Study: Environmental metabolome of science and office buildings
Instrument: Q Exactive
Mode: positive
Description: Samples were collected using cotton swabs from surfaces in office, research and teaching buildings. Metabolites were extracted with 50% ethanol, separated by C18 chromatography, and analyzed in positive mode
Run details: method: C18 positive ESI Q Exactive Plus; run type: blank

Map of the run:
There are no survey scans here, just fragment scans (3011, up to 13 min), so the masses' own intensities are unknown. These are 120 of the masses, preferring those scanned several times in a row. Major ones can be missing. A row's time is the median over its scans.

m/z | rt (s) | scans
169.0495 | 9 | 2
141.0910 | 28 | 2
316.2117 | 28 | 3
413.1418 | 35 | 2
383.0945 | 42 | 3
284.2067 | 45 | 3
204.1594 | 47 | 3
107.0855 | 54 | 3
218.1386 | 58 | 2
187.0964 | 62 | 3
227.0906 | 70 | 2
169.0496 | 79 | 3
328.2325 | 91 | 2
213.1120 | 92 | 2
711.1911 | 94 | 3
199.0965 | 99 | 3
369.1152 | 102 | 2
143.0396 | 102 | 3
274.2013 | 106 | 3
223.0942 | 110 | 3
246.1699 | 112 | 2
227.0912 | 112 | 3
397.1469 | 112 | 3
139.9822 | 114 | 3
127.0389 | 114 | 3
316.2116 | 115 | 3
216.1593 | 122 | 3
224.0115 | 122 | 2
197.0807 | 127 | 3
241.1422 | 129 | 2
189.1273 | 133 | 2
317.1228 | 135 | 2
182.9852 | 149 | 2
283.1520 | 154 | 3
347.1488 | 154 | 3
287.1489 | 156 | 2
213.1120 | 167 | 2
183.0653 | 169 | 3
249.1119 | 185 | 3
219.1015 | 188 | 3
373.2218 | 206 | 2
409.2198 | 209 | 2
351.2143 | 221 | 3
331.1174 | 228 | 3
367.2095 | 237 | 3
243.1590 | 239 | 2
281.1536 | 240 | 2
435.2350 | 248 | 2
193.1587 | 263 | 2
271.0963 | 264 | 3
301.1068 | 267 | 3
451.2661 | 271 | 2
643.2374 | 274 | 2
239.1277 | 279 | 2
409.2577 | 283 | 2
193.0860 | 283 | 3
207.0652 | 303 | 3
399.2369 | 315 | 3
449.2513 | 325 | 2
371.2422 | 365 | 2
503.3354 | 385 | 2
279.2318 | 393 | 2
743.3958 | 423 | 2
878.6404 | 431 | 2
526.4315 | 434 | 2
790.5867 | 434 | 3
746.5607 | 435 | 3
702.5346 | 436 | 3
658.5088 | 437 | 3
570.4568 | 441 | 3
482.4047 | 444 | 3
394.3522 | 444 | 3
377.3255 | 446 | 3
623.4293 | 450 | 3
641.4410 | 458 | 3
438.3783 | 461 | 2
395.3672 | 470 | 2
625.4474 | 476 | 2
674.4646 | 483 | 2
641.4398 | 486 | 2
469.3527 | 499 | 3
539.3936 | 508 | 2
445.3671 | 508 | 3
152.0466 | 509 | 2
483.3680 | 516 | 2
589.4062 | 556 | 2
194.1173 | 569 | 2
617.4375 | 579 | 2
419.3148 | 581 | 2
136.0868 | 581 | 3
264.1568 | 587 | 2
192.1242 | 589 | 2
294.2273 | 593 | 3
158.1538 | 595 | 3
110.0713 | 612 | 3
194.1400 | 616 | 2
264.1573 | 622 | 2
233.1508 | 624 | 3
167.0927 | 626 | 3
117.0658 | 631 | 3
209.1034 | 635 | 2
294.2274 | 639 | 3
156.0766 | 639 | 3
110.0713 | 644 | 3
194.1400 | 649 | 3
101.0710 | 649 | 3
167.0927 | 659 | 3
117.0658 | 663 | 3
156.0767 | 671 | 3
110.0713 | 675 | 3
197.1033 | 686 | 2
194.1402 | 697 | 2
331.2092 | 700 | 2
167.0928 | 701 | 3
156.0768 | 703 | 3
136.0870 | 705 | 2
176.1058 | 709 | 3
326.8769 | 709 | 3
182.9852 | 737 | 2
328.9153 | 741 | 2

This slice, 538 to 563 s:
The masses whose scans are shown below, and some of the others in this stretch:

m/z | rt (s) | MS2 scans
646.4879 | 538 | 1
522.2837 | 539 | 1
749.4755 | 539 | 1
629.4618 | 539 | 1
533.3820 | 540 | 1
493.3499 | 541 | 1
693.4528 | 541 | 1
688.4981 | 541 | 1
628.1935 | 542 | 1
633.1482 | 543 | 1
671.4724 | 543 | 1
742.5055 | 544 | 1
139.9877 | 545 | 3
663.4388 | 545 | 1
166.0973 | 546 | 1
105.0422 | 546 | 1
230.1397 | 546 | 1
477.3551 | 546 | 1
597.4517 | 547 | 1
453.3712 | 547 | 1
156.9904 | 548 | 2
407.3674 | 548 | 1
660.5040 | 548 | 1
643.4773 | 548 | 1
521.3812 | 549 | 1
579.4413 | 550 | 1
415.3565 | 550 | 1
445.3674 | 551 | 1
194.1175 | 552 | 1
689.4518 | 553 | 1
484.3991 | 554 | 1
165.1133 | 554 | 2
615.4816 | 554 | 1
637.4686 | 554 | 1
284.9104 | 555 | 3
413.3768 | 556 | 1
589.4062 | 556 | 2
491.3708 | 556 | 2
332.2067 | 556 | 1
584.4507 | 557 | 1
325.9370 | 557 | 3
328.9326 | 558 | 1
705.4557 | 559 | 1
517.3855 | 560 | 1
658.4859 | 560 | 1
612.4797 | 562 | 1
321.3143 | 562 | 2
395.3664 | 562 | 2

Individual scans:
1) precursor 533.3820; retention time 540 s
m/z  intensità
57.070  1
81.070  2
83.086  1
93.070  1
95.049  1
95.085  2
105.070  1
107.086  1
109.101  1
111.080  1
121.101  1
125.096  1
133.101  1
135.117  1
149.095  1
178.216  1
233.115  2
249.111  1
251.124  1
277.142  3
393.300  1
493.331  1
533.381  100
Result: Likely formula C30H54O6 ([M+Na]+, ion C30H54NaO6+). This scan alone may not settle the call.
Peaks:
m/z 57.070 C4H9+
m/z 81.070 C6H9+
m/z 83.086 C6H11+
m/z 93.070 C7H9+
m/z 95.049 C6H7O+
m/z 95.085 C7H11+
m/z 105.070 C8H9+
m/z 107.086 C8H11+
m/z 109.101 C8H13+
m/z 111.080 C7H11O+
m/z 133.101 C10H13+
m/z 135.117 C10H15+
m/z 149.095 C10H13O+
m/z 233.115 C12H18NaO3+
m/z 249.111 C14H17O4+
m/z 251.124 C12H20NaO4+
m/z 277.142 C14H22NaO4+
m/z 393.300 C24H41O4+
m/z 533.381 C30H54NaO6+ (precursor)

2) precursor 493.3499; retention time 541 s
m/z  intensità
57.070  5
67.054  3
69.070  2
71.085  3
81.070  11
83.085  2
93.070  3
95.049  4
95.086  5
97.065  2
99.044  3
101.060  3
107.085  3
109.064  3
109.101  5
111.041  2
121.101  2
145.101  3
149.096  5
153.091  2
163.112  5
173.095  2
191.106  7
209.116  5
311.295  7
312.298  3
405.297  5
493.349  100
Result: Best ion formula, uncertain: C27H50NaO6+.
Peaks:
m/z 57.070 C4H9+
m/z 67.054 C5H7+
m/z 69.070 C5H9+
m/z 71.085 C5H11+
m/z 81.070 C6H9+
m/z 83.085 C6H11+
m/z 93.070 C7H9+
m/z 95.049 C6H7O+
m/z 95.086 C7H11+
m/z 97.065 C6H9O+
m/z 99.044 C5H7O2+
m/z 101.060 C5H9O2+
m/z 107.085 C8H11+
m/z 109.064 C7H9O+
m/z 109.101 C8H13+
m/z 111.041 C4H8NaO2+
m/z 145.101 C11H13+
m/z 149.096 C10H13O+
m/z 153.091 C9H13O2+
m/z 163.112 C11H15O+
m/z 191.106 C12H15O2+
m/z 209.116 C12H17O3+
m/z 311.295 C20H39O2+
m/z 405.297 C23H42NaO4+
m/z 493.349 C27H50NaO6+ (precursor)

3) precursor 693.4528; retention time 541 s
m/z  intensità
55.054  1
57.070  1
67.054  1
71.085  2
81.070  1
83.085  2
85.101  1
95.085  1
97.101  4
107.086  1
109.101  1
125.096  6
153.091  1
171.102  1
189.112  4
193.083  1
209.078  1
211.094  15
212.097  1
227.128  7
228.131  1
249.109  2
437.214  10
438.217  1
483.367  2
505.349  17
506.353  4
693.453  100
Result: Best ion formula, uncertain: C37H66NaO10+.
Peaks:
m/z 55.054 C4H7+
m/z 57.070 C4H9+
m/z 67.054 C5H7+
m/z 71.085 C5H11+
m/z 81.070 C6H9+
m/z 83.085 C6H11+
m/z 85.101 C6H13+
m/z 95.085 C7H11+
m/z 97.101 C7H13+
m/z 107.086 C8H11+
m/z 109.101 C8H13+
m/z 171.102 C9H15O3+
m/z 189.112 C9H17O4+
m/z 193.083 C9H14NaO3+
m/z 209.078 C9H14NaO4+
m/z 211.094 C9H16NaO4+
m/z 227.128 C12H19O4+
m/z 249.109 C12H18NaO4+
m/z 437.214 C21H34NaO8+
m/z 483.367 C28H51O6+
m/z 505.349 C28H50NaO6+
m/z 693.453 C37H66NaO10+ (precursor)

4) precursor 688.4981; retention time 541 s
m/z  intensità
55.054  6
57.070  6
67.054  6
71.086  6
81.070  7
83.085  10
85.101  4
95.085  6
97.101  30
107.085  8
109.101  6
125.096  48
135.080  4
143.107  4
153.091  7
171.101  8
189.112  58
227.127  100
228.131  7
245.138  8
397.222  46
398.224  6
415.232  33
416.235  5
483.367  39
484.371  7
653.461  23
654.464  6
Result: Best ion formula, uncertain: C37H70NO10+.
Peaks:
m/z 55.054 C4H7+
m/z 57.070 C4H9+
m/z 67.054 C5H7+
m/z 71.086 C5H11+
m/z 81.070 C6H9+
m/z 83.085 C6H11+
m/z 95.085 C7H11+
m/z 97.101 C7H13+
m/z 107.085 C8H11+
m/z 109.101 C8H13+
m/z 135.080 C9H11O+
m/z 153.091 C9H13O2+
m/z 171.101 C9H15O3+
m/z 189.112 C9H17O4+
m/z 227.127 C12H19O4+
m/z 245.138 C12H21O5+
m/z 415.232 C21H35O8+
m/z 483.367 C28H51O6+
m/z 653.461 C37H65O9+

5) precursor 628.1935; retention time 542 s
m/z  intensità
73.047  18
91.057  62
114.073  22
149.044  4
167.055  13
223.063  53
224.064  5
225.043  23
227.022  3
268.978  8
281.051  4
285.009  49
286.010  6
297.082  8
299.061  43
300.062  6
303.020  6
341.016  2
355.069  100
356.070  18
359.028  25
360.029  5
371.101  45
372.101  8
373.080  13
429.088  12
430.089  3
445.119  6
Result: Likely siloxane background ion.

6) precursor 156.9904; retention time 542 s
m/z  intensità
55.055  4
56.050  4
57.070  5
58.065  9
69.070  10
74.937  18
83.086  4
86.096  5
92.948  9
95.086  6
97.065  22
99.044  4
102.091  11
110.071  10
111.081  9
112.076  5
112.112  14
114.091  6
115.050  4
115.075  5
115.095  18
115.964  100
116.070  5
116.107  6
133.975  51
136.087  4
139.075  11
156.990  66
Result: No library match. No formula scored well.

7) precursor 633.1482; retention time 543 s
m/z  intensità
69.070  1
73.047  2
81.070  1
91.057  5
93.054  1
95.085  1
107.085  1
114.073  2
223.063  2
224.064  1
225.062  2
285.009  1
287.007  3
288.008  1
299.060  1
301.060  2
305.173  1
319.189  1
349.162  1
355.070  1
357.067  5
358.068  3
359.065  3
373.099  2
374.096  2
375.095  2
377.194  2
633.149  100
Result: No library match. No formula scored well. Fragments with one fitting formula: 107.085 C8H11+, 95.085 C7H11+, 93.054 C3H9O3+, 81.070 C6H9+, 69.070 C5H9+.

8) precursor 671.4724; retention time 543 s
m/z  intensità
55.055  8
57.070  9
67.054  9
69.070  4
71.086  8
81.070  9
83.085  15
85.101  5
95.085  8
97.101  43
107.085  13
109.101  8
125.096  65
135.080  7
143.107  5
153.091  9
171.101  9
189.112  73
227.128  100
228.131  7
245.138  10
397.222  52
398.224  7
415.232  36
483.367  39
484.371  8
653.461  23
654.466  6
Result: Best ion formula, uncertain: C37H67O10+.
Peaks:
m/z 55.055 C4H7+
m/z 57.070 C4H9+
m/z 67.054 C5H7+
m/z 69.070 C5H9+
m/z 71.086 C5H11+
m/z 81.070 C6H9+
m/z 83.085 C6H11+
m/z 85.101 C6H13+
m/z 95.085 C7H11+
m/z 97.101 C7H13+
m/z 107.085 C8H11+
m/z 109.101 C8H13+
m/z 135.080 C9H11O+
m/z 143.107 C8H15O2+
m/z 153.091 C9H13O2+
m/z 171.101 C9H15O3+
m/z 189.112 C9H17O4+
m/z 227.128 C12H19O4+
m/z 245.138 C12H21O5+
m/z 397.222 C21H33O7+
m/z 415.232 C21H35O8+
m/z 483.367 C28H51O6+
m/z 653.461 C37H65O9+

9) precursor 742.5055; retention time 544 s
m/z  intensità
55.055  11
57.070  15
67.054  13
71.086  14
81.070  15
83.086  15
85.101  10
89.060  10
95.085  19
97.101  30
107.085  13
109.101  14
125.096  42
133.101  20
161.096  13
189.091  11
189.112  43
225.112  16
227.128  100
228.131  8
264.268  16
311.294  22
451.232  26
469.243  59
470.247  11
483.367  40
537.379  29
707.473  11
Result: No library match. No formula scored well. Fragments with one fitting formula: 133.101 C10H13+, 109.101 C8H13+, 107.085 C8H11+, 97.101 C7H13+, 95.085 C7H11+, 89.060 C4H9O2+, 85.101 C6H13+, 83.086 C6H11+, 81.070 C6H9+, 71.086 C5H11+, 67.054 C5H7+, 57.070 C4H9+, 55.055 C4H7+.

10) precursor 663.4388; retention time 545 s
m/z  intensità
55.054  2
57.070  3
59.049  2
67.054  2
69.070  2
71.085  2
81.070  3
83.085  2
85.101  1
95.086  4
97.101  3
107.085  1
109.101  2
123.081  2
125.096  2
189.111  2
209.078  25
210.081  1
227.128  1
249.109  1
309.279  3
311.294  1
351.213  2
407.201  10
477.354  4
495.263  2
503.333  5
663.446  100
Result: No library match. No formula scored well. Fragments with one fitting formula: 109.101 C8H13+, 107.085 C8H11+, 97.101 C7H13+, 95.086 C7H11+, 83.085 C6H11+, 81.070 C6H9+, 71.085 C5H11+, 69.070 C5H9+, 67.054 C5H7+, 59.049 C3H7O+, 57.070 C4H9+, 55.054 C4H7+.

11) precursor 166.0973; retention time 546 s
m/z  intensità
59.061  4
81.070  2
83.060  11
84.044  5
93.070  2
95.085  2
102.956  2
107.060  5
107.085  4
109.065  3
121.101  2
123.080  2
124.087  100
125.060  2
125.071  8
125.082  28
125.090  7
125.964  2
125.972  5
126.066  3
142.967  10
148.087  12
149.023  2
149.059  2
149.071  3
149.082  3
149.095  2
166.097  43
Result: Likely formula C8H11N3O ([M+H]+, ion C8H12N3O+).
Chance of each structure for C8H11N3O [M+H]+:
N-(2,5-dimethylpyrimidin-4-yl)acetamide, CC(=O)Nc1nc(C)ncc1C (in silico) 0.09
CC(=O)Nc1cnc(C)nc1C (in silico) 0.04
CC(=O)Nc1nc(C)cnc1C (in silico) 0.04
other 0.83
Peaks:
m/z 59.061 C2H7N2+
m/z 83.060 C4H7N2+
m/z 84.044 C4H6NO+
m/z 107.060 C6H7N2+
m/z 124.087 C6H10N3+
m/z 125.071 C6H9N2O+
m/z 148.087 C8H10N3+
m/z 166.097 C8H12N3O+ (precursor)

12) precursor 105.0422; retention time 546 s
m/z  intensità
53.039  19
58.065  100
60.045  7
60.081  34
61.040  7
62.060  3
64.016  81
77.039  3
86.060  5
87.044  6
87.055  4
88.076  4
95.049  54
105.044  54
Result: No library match. No formula scored well. Fragments with one fitting formula: 60.045 C2H6NO+, 53.039 C4H5+.

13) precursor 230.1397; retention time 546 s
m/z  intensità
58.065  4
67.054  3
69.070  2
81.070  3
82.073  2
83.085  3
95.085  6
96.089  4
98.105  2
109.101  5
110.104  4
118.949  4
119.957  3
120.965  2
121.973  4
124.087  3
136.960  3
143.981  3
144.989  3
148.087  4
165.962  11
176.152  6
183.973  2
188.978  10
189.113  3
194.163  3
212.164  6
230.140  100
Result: Composition C12H16N5+; not identified further. This scan alone may not settle the call.

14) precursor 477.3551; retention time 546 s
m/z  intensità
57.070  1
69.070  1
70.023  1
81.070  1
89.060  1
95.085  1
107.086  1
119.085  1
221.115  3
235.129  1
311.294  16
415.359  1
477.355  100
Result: Likely formula C27H50O5 ([M+Na]+, ion C27H50NaO5+).
Peaks:
m/z 69.070 C5H9+
m/z 81.070 C6H9+
m/z 95.085 C7H11+
m/z 107.086 C8H11+
m/z 221.115 C11H18NaO3+
m/z 311.294 C20H39O2+
m/z 477.355 C27H50NaO5+ (precursor)

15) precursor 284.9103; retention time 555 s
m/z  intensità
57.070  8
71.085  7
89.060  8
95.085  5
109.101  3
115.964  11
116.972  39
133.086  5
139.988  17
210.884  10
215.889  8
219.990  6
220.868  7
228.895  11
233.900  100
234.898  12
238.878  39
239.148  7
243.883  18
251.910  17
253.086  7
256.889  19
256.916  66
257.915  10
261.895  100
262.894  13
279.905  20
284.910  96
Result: Likely inorganic or metal-containing ion.

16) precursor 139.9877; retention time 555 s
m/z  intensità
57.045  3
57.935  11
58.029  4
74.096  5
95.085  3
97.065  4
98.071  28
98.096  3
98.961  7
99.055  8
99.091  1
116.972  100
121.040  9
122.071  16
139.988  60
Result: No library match. No formula scored well.

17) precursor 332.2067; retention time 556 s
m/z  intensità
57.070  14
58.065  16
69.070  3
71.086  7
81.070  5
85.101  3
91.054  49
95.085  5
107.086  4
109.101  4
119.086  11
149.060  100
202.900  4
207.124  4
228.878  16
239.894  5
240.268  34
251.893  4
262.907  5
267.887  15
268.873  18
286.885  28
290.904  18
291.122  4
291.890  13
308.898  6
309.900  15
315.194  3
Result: Best ion formula, uncertain: C16H30NO6+. This spectrum alone may not be enough to confirm it.
Peaks:
m/z 57.070 C4H9+
m/z 58.065 C3H8N+
m/z 71.086 C5H11+
m/z 81.070 C6H9+
m/z 91.054 C7H7+
m/z 95.085 C7H11+
m/z 109.101 C8H13+
m/z 119.086 C9H11+
m/z 149.060 C9H9O2+

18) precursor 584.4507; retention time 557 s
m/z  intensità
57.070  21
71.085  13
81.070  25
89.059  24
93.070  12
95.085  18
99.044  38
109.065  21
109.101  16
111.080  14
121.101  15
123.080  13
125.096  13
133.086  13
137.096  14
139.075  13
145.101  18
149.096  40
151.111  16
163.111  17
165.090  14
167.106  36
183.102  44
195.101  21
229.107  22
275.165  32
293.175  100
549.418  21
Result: Best ion formula, uncertain: C33H62NO7+.
Peaks:
m/z 57.070 C4H9+
m/z 71.085 C5H11+
m/z 81.070 C6H9+
m/z 93.070 C7H9+
m/z 95.085 C7H11+
m/z 99.044 C5H7O2+
m/z 109.065 C7H9O+
m/z 109.101 C8H13+
m/z 111.080 C7H11O+
m/z 137.096 C9H13O+
m/z 139.075 C8H11O2+
m/z 145.101 C11H13+
m/z 149.096 C10H13O+
m/z 151.111 C10H15O+
m/z 163.111 C11H15O+
m/z 165.090 C10H13O2+
m/z 167.106 C10H15O2+
m/z 183.102 C10H15O3+
m/z 195.101 C11H15O3+
m/z 229.107 C11H17O5+
m/z 275.165 C17H23O3+
m/z 293.175 C17H25O4+

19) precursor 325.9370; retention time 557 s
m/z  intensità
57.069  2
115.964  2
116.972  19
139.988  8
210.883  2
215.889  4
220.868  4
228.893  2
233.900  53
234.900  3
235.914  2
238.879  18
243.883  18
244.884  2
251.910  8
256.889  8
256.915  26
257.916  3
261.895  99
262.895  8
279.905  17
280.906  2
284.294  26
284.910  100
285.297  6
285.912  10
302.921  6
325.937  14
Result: Likely inorganic or metal-containing ion.

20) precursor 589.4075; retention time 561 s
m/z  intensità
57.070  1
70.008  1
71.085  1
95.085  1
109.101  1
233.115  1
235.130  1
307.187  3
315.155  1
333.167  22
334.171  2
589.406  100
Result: Best ion formula, uncertain: C33H58NaO7+. Another ion of the same compound would help confirm this.
Peaks:
m/z 233.115 C12H18NaO3+
m/z 307.187 C16H28NaO4+
m/z 333.167 C17H26NaO5+
m/z 589.406 C33H58NaO7+ (precursor)

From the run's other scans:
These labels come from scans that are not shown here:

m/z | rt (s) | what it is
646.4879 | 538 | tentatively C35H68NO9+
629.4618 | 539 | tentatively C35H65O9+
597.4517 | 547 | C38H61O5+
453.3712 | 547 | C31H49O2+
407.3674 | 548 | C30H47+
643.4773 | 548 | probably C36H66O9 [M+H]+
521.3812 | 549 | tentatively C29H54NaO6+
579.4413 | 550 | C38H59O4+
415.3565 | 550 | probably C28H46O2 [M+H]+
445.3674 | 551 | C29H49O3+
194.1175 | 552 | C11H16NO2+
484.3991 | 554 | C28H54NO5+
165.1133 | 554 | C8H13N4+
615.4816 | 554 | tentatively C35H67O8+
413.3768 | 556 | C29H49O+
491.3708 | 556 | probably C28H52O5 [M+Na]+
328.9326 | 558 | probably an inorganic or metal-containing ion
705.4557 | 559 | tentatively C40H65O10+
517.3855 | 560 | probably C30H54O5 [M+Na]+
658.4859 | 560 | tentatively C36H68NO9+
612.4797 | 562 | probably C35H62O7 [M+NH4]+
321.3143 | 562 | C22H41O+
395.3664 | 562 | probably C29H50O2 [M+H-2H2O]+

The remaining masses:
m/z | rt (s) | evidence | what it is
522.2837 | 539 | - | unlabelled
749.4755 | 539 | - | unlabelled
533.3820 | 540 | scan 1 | probably C30H54O6 [M+Na]+
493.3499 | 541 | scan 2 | tentatively C27H50NaO6+
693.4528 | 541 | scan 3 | tentatively C37H66NaO10+
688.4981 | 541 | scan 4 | tentatively C37H70NO10+
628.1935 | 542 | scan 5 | probably a siloxane background ion
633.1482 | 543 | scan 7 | unlabelled
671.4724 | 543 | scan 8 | tentatively C37H67O10+
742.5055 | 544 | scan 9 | unlabelled
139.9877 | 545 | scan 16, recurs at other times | unlabelled (perhaps background, or a peak's tail)
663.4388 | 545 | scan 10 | unlabelled
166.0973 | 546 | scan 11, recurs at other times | probably C8H11N3O [M+H]+ (perhaps background, or a peak's tail)
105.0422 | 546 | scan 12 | unlabelled
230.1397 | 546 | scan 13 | probably C12H16N5+
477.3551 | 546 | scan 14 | probably C27H50O5 [M+Na]+
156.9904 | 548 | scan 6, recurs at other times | unlabelled (perhaps background, or a peak's tail)
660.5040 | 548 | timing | probably [M+NH4]+ of the molecule that gives 643.4773 (C36H66O9)
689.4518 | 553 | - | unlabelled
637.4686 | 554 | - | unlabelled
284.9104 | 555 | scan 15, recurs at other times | probably an inorganic or metal-containing ion (perhaps background, or a peak's tail)
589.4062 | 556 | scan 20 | tentatively C33H58NaO7+
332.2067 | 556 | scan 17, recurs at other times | tentatively C16H30NO6+ (perhaps background, or a peak's tail)
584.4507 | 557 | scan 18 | tentatively C33H62NO7+
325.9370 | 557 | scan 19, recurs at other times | probably an inorganic or metal-containing ion (perhaps background, or a peak's tail)

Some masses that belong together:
- At 548 s, 2 masses probably come from one molecule, C36H66O9: 643.4773 [M+H]+ and 660.5040 [M+NH4]+.